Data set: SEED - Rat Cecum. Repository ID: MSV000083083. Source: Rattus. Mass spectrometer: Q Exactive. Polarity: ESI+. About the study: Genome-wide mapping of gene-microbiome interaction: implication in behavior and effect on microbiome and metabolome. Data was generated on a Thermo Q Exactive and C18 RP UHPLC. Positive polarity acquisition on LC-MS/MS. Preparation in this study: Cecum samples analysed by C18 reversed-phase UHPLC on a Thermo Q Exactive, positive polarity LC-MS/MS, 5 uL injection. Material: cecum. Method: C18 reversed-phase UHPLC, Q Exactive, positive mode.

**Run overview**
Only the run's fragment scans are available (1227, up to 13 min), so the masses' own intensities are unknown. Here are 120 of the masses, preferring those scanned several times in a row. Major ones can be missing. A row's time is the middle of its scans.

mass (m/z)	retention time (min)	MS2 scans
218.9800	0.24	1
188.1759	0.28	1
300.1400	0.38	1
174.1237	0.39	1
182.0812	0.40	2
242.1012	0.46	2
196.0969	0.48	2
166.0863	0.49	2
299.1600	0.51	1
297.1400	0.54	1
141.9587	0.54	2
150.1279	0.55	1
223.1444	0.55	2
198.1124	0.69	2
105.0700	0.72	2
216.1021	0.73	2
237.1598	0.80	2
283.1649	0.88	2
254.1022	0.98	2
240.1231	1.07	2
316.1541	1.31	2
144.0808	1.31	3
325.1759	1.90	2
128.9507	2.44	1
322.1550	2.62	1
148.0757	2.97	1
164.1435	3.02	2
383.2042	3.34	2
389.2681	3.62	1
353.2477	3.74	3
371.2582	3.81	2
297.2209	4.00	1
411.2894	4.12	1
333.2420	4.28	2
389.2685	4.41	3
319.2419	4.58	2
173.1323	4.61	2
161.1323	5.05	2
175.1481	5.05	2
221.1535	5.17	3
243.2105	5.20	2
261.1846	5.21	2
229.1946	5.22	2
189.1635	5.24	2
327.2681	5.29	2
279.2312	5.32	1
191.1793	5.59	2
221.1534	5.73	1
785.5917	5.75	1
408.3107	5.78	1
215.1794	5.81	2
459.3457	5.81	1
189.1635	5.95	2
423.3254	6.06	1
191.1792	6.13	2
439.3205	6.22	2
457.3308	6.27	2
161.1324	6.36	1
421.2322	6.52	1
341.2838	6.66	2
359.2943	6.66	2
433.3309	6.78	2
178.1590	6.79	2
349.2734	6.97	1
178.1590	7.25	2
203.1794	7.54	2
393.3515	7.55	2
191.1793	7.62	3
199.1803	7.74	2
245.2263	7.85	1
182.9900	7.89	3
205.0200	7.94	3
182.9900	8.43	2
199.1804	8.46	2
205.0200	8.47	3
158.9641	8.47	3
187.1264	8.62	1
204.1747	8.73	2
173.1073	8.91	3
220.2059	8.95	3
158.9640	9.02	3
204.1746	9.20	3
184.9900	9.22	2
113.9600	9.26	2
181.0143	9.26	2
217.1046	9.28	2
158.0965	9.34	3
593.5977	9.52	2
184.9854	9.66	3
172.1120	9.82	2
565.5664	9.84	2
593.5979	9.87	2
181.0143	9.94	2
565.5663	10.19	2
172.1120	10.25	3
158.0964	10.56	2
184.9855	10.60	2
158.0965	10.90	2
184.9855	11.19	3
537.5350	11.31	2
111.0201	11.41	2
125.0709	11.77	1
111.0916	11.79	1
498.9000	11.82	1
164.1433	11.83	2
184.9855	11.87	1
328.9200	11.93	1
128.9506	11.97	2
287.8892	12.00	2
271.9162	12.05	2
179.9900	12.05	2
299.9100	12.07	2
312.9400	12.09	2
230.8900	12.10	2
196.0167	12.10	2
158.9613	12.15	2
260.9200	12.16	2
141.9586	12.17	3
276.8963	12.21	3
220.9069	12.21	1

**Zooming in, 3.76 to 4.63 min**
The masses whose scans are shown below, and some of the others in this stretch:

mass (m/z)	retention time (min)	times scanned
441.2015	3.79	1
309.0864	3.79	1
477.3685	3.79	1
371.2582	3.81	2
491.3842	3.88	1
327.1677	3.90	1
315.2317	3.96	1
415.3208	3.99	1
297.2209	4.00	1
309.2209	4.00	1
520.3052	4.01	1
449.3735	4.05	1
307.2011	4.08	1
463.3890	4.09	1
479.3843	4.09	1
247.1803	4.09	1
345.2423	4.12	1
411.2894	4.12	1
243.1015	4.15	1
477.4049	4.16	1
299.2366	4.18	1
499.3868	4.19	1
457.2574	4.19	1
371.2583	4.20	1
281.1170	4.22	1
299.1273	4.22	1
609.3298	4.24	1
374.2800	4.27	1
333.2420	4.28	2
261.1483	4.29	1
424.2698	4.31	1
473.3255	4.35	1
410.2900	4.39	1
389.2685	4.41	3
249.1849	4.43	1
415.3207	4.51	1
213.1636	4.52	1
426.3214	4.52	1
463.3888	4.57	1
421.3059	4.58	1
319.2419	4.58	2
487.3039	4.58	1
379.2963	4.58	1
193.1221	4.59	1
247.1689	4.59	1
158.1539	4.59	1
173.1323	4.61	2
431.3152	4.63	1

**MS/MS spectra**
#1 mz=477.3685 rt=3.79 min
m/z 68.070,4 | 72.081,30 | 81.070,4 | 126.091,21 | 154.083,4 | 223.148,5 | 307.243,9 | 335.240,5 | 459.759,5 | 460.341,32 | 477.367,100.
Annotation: Ion formula C28H49N2O4+; adduct and structure open. Likely class: Steroids and steroid derivatives.
Annotated peaks: 72.081 C4H10N+ | 81.070 C6H9+ | 126.091 C7H12NO+ | 223.148 C17H19+ | 460.341 C28H46NO4+ | 477.367 C28H49N2O4+ (precursor)

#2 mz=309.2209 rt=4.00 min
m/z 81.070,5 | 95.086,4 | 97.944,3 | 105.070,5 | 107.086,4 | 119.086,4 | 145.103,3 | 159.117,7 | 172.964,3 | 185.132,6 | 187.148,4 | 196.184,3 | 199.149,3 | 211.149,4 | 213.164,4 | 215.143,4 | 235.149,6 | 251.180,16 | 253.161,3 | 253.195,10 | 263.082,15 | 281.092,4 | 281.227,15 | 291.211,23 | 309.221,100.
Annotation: Ion formula C22H29O+; adduct and structure open.
Annotated peaks: 81.070 C6H9+ | 95.086 C7H11+ | 105.070 C8H9+ | 107.086 C8H11+ | 119.086 C9H11+ | 159.117 C12H15+ | 185.132 C14H17+ | 187.148 C14H19+ | 211.149 C16H19+ | 213.164 C16H21+ | 215.143 C15H19O+ | 235.149 C18H19+ | 251.180 C19H23+ | 253.195 C19H25+ | 281.227 C21H29+ | 291.211 C22H27+ | 309.221 C22H29O+ (precursor)

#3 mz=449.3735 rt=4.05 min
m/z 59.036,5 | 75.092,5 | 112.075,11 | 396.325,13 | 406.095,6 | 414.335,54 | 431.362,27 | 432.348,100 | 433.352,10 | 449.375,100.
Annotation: C27H49N2O3+; most likely C27H48N2O3 as [M+H]+. No structure assigned. Likely class: Steroids and steroid derivatives.
Structure candidates for C27H48N2O3 [M+H]+, most likely first: CC(CCC(=O)NCCCN)C1CCC2C3CC(O)C4CC(O)CCC4(C)C3CCC12C (in silico) 0.11 | CC(CCC(=O)NCCCN)C1CCC2C3CCC4CC(O)CCC4(C)C3CC(O)C12C (in silico) 0.09 | something else 0.80
Annotated peaks: 75.092 C3H11N2+ | 112.075 C6H10NO+ | 414.335 C27H44NO2+ | 431.362 C27H47N2O2+ | 432.348 C27H46NO3+ | 449.375 C27H49N2O3+ (precursor)

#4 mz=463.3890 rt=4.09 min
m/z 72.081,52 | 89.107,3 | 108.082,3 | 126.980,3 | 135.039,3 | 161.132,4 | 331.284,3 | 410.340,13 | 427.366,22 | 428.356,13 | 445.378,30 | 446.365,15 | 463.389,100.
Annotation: C28H51N2O3+; most likely C28H50N2O3 as [M+H]+. No structure assigned. Likely class: Steroids and steroid derivatives. A better scan would help confirm this.
Annotated peaks: 72.081 C4H10N+ | 89.107 C4H13N2+ | 161.132 C12H17+ | 445.378 C28H49N2O2+ | 463.389 C28H51N2O3+ (precursor)

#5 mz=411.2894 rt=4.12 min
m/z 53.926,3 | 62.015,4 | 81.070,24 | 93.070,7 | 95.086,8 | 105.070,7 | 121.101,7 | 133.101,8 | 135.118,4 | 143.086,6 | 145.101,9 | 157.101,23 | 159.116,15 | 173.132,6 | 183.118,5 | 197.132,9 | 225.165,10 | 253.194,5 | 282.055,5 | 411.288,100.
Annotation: Ion formula C27H39O3+; adduct and structure open.
Annotated peaks: 81.070 C6H9+ | 93.070 C7H9+ | 95.086 C7H11+ | 105.070 C8H9+ | 121.101 C9H13+ | 133.101 C10H13+ | 135.118 C10H15+ | 143.086 C11H11+ | 145.101 C11H13+ | 157.101 C12H13+ | 159.116 C12H15+ | 173.132 C13H17+ | 197.132 C15H17+ | 225.165 C17H21+ | 253.194 C19H25+ | 411.288 C27H39O3+ (precursor)

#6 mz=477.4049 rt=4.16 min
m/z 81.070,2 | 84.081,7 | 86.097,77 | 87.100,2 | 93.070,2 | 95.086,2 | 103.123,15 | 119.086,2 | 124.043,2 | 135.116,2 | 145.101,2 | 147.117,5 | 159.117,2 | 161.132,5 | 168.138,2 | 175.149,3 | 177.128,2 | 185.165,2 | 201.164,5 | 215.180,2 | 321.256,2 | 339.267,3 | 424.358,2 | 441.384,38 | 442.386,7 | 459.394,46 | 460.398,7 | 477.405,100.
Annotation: C29H53N2O3+; most likely C29H52N2O3 as [M+H]+. No structure assigned. Likely class: Steroids and steroid derivatives.
Structure candidates for C29H52N2O3 [M+H]+, most likely first: CC(CCC(=O)NCCCCCN)C1CCC2C3CC(O)C4CC(O)CCC4(C)C3CCC12C (in silico) 0.19 | something else 0.81
Annotated peaks: 84.081 C5H10N+ | 86.097 C5H12N+ | 103.123 C5H15N2+ | 147.117 C11H15+ | 161.132 C12H17+ | 201.164 C15H21+ | 441.384 C29H49N2O+ | 459.394 C29H51N2O2+ | 477.405 C29H53N2O3+ (precursor)

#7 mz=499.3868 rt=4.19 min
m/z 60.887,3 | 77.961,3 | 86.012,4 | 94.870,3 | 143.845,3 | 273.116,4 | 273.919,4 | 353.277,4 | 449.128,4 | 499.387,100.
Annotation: Elutes with scan 6, and together they fit one molecule, C29H52N2O3, as [M+H]+ there and [M+Na]+ here. The ion is then C29H52N2NaO3+.

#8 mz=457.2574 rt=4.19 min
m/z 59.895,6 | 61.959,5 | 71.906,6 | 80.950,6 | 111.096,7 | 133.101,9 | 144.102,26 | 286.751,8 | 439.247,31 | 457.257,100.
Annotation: Tentative composition C25H38NaO6+. A better scan would help confirm this.

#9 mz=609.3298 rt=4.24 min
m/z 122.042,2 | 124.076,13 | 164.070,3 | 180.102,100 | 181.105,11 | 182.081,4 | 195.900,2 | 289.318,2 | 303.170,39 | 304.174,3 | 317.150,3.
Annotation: Tentative composition C33H45N4O7+. Likely class: Tetrapyrroles and derivatives.
Annotated peaks: 124.076 C7H10NO+ | 180.102 C10H14NO2+ | 303.170 C17H23N2O3+

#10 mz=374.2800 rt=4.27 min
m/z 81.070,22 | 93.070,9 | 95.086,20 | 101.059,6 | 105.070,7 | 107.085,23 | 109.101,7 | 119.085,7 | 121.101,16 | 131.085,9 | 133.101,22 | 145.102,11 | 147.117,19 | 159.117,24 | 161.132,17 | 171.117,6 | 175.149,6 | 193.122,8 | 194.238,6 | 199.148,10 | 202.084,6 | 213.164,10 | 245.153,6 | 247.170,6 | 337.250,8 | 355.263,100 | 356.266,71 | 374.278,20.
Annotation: Fragments with one fitting formula: 171.117 C13H15+, 161.132 C12H17+, 159.117 C12H15+, 147.117 C11H15+, 145.102 C11H13+, 133.101 C10H13+, 131.085 C10H11+, 121.101 C9H13+, 109.101 C8H13+, 107.085 C8H11+, 105.070 C8H9+, 101.059 C5H9O2+, 95.086 C7H11+, 93.070 C7H9+, 81.070 C6H9+.

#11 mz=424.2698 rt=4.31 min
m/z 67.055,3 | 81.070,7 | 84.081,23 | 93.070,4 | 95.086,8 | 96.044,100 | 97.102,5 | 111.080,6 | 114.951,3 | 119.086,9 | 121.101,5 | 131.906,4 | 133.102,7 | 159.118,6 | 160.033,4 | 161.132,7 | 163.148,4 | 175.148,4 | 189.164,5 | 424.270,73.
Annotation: Tentative composition C23H38NO6+.
Annotated peaks: 81.070 C6H9+ | 84.081 C5H10N+ | 93.070 C7H9+ | 95.086 C7H11+ | 96.044 C5H6NO+ | 97.102 C7H13+ | 111.080 C7H11O+ | 119.086 C9H11+ | 121.101 C9H13+ | 133.102 C10H13+ | 161.132 C12H17+ | 163.148 C12H19+ | 175.148 C13H19+ | 189.164 C14H21+ | 424.270 C23H38NO6+ (precursor)

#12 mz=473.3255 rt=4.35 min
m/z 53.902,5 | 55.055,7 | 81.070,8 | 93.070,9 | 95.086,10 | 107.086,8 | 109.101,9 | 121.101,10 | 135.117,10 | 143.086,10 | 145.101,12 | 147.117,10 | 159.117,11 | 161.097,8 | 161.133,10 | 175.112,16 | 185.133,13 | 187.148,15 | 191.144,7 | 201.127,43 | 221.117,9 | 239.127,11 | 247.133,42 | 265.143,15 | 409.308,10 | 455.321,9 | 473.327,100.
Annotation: Ion formula C29H45O5+; adduct and structure open. Likely class: Prenol lipids.
Annotated peaks: 55.055 C4H7+ | 81.070 C6H9+ | 93.070 C7H9+ | 95.086 C7H11+ | 107.086 C8H11+ | 109.101 C8H13+ | 121.101 C9H13+ | 135.117 C10H15+ | 143.086 C11H11+ | 145.101 C11H13+ | 147.117 C11H15+ | 159.117 C12H15+ | 161.097 C11H13O+ | 161.133 C12H17+ | 175.112 C12H15O+ | 185.133 C14H17+ | 187.148 C14H19+ | 191.144 C13H19O+ | 201.127 C14H17O+ | 221.117 C13H17O3+ | 239.127 C13H19O4+ | 247.133 C15H19O3+ | 265.143 C15H21O4+ | 473.327 C29H45O5+ (precursor)

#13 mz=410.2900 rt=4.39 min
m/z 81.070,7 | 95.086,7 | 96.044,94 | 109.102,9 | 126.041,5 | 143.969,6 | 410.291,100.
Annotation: Ion formula C23H40NO5+; adduct and structure open. A better scan would help confirm this.
Annotated peaks: 81.070 C6H9+ | 95.086 C7H11+ | 96.044 C5H6NO+ | 109.102 C8H13+ | 410.291 C23H40NO5+ (precursor)

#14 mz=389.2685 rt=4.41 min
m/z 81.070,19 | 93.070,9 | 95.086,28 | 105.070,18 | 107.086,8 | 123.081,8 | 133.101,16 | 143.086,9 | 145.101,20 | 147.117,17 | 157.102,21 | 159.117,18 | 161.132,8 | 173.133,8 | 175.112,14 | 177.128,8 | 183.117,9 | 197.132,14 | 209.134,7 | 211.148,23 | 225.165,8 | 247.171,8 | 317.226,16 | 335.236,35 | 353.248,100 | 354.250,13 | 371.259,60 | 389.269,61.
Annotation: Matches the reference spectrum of 3alpha,6beta,7beta,12alpha-Tetrahydroxy-5beta-cholan-24-oic Acid. Formula C24H40O6, ion [M+H-2H2O]+, structure CC(CCC(=O)O)C1CCC2C3C(O)C(O)C4CC(O)CCC4(C)C3CC(O)C12C.
Annotated peaks: 95.086 C7H11+ | 105.070 C8H9+ | 107.086 C8H11+ | 123.081 C8H11O+ | 133.101 C10H13+ | 143.086 C11H11+ | 145.101 C11H13+ | 147.117 C11H15+ | 157.102 C12H13+ | 159.117 C12H15+ | 173.133 C13H17+ | 175.112 C12H15O+ | 183.117 C14H15+ | 197.132 C15H17+ | 211.148 C16H19+ | 225.165 C17H21+ | 317.226 C24H29+ | 353.248 C24H33O2+ | 389.269 C24H37O4+ (precursor)

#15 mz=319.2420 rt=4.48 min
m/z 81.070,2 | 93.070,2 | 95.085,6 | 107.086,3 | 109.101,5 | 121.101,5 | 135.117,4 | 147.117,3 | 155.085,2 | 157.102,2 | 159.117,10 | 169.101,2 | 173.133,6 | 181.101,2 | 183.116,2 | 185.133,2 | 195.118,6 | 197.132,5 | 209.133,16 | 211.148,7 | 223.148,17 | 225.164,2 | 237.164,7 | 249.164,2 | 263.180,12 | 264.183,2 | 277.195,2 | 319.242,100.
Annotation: Tentative composition C24H31+. A better scan would help confirm this.
Annotated peaks: 81.070 C6H9+ | 93.070 C7H9+ | 95.085 C7H11+ | 107.086 C8H11+ | 109.101 C8H13+ | 121.101 C9H13+ | 135.117 C10H15+ | 147.117 C11H15+ | 155.085 C12H11+ | 157.102 C12H13+ | 159.117 C12H15+ | 169.101 C13H13+ | 173.133 C13H17+ | 181.101 C14H13+ | 183.116 C14H15+ | 185.133 C14H17+ | 195.118 C15H15+ | 197.132 C15H17+ | 209.133 C16H17+ | 211.148 C16H19+ | 223.148 C17H19+ | 225.164 C17H21+ | 237.164 C18H21+ | 249.164 C19H21+ | 263.180 C20H23+ | 277.195 C21H25+ | 319.242 C24H31+ (precursor)

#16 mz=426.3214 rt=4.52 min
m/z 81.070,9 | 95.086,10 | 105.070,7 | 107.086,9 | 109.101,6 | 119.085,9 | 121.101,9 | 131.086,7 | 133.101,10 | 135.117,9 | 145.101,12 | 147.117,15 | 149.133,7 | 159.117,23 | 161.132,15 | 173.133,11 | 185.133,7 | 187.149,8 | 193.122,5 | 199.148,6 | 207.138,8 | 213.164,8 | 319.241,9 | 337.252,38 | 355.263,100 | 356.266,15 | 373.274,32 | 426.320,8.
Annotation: Likely Muricholic acid, CC(CCC(=O)O)C1CCC2C3C(O)C(O)C4CC(O)CCC4(C)C3CCC12C (C24H40O5, [M+NH4]+). Likely class: Steroids and steroid derivatives.
Structure candidates for C24H40O5 [M+NH4]+, most likely first: Muricholic acid, CC(CCC(=O)O)C1CCC2C3C(O)C(O)C4CC(O)CCC4(C)C3CCC12C 0.73 | CC(CCC(=O)O)C1CCC2C3C(O)CC4CC(O)CCC4(C)C3C(O)CC12C 0.05 | something else 0.22
Annotated peaks: 81.070 C6H9+ | 95.086 C7H11+ | 105.070 C8H9+ | 107.086 C8H11+ | 109.101 C8H13+ | 119.085 C9H11+ | 121.101 C9H13+ | 131.086 C10H11+ | 133.101 C10H13+ | 135.117 C10H15+ | 145.101 C11H13+ | 147.117 C11H15+ | 149.133 C11H17+ | 159.117 C12H15+ | 161.132 C12H17+ | 173.133 C13H17+ | 185.133 C14H17+ | 187.149 C14H19+ | 193.122 C12H17O2+ | 199.148 C15H19+ | 207.138 C13H19O2+ | 213.164 C16H21+ | 337.252 C24H33O+ | 355.263 C24H35O2+ | 373.274 C24H37O3+ | 426.320 C24H44NO5+ (precursor)

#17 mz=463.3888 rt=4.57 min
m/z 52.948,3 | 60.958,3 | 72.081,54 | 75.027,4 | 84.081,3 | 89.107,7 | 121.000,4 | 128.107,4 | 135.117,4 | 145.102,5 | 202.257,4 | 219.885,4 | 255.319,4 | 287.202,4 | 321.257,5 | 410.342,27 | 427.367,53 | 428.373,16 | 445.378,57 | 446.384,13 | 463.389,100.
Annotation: C28H51N2O3+; most likely C28H50N2O3 as [M+H]+. No structure assigned. Likely class: Steroids and steroid derivatives.
Annotated peaks: 72.081 C4H10N+ | 84.081 C5H10N+ | 89.107 C4H13N2+ | 128.107 C7H14NO+ | 135.117 C10H15+ | 145.102 C11H13+ | 410.342 C28H44NO+ | 427.367 C28H47N2O+ | 445.378 C28H49N2O2+ | 463.389 C28H51N2O3+ (precursor)

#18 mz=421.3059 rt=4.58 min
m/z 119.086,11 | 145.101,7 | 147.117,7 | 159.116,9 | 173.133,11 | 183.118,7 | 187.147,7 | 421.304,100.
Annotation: Tentative composition C24H41N2O4+.
Structure candidates for C24H40N2O4 [M+H]+, most likely first: CC(CCC(=O)O)C1CCC2C3C(CC(O)C12C)C1(C)CCC(O)CC1CC31NN1 0.07 | something else 0.93
Annotated peaks: 119.086 C9H11+ | 145.101 C11H13+ | 147.117 C11H15+ | 159.116 C12H15+ | 173.133 C13H17+ | 187.147 C14H19+ | 421.304 C24H41N2O4+ (precursor)

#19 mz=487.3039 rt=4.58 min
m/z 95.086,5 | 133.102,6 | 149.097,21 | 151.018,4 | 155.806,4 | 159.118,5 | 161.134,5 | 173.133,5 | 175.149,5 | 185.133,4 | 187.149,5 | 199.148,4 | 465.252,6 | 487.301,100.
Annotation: Fragments with one fitting formula: 173.133 C13H17+, 95.086 C7H11+.

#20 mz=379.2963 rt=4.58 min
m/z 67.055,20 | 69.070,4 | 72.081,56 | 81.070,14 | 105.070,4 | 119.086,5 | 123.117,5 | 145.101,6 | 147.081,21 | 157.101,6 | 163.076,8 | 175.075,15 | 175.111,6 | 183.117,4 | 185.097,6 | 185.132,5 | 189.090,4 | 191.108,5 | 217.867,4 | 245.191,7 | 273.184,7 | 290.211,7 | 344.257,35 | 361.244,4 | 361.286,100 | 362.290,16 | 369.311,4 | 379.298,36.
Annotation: C22H39N2O3+; most likely C22H38N2O3 as [M+H]+. No structure assigned.
Annotated peaks: 67.055 C5H7+ | 69.070 C5H9+ | 72.081 C4H10N+ | 81.070 C6H9+ | 105.070 C8H9+ | 119.086 C9H11+ | 123.117 C9H15+ | 145.101 C11H13+ | 147.081 C10H11O+ | 157.101 C12H13+ | 163.076 C10H11O2+ | 175.075 C11H11O2+ | 175.111 C12H15O+ | 185.097 C13H13O+ | 185.132 C14H17+ | 191.108 C12H15O2+ | 245.191 C17H25O+ | 290.211 C18H28NO2+ | 344.257 C22H34NO2+ | 361.286 C22H37N2O2+ | 379.298 C22H39N2O3+ (precursor)

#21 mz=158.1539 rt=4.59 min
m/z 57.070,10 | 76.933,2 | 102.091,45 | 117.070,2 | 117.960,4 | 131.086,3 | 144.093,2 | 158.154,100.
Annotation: C9H20NO+; most likely C9H19NO as [M+H]+. No structure assigned. A better scan would help confirm this.
Annotated peaks: 57.070 C4H9+ | 102.091 C5H12NO+ | 158.154 C9H20NO+ (precursor)

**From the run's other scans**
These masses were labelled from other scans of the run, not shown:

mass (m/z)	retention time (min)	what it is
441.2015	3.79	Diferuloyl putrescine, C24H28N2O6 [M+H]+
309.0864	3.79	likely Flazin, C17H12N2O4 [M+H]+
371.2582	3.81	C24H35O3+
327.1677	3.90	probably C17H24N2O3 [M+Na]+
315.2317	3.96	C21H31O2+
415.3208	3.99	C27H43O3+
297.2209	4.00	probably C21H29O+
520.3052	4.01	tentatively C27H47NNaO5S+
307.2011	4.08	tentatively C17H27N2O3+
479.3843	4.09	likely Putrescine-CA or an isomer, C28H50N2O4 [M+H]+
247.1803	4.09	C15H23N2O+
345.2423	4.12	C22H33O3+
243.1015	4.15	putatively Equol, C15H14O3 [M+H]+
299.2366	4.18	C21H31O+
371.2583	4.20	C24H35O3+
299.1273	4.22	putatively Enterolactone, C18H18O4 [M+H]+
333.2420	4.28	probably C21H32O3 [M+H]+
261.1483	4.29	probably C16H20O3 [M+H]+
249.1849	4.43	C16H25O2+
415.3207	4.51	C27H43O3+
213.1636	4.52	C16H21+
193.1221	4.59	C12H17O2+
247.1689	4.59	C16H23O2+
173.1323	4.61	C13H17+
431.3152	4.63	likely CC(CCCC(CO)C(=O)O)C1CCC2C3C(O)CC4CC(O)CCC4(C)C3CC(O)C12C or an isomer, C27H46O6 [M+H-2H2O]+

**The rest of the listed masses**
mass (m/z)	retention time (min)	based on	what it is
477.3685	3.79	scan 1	C28H49N2O4+
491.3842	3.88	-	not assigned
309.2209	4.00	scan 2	C22H29O+
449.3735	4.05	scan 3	probably C27H48N2O3 [M+H]+
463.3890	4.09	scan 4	probably C28H50N2O3 [M+H]+
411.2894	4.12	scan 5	C27H39O3+
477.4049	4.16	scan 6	probably C29H52N2O3 [M+H]+
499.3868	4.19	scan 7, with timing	probably [M+Na]+ of the molecule that gives 477.4049 (C29H52N2O3)
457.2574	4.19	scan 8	tentatively C25H38NaO6+
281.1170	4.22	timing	probably [M+H-H2O]+ of the molecule that gives 299.1273 (putatively Enterolactone)
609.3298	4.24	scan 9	tentatively C33H45N4O7+
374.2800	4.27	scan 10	not assigned
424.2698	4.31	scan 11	tentatively C23H38NO6+
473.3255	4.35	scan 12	C29H45O5+
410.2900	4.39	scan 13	probably C23H40NO5+
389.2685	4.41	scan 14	putatively 3alpha,6beta,7beta,12alpha-Tetrahydroxy-5beta-cholan-24-oic Acid, C24H40O6 [M+H-2H2O]+
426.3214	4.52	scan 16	likely Muricholic acid, C24H40O5 [M+NH4]+
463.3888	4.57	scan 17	probably C28H50N2O3 [M+H]+
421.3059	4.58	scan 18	tentatively C24H41N2O4+
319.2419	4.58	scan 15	tentatively C24H31+
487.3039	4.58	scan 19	not assigned
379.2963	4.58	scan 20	probably C22H38N2O3 [M+H]+
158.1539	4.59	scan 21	probably C9H19NO [M+H]+

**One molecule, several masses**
- At 4.16 min, 2 masses probably come from one molecule, C29H52N2O3: 477.4049 [M+H]+ and 499.3868 [M+Na]+.
- At 4.22 min, 2 masses probably come from one molecule, putatively Enterolactone (C18H18O4): 299.1273 [M+H]+ and 281.1170 [M+H-H2O]+.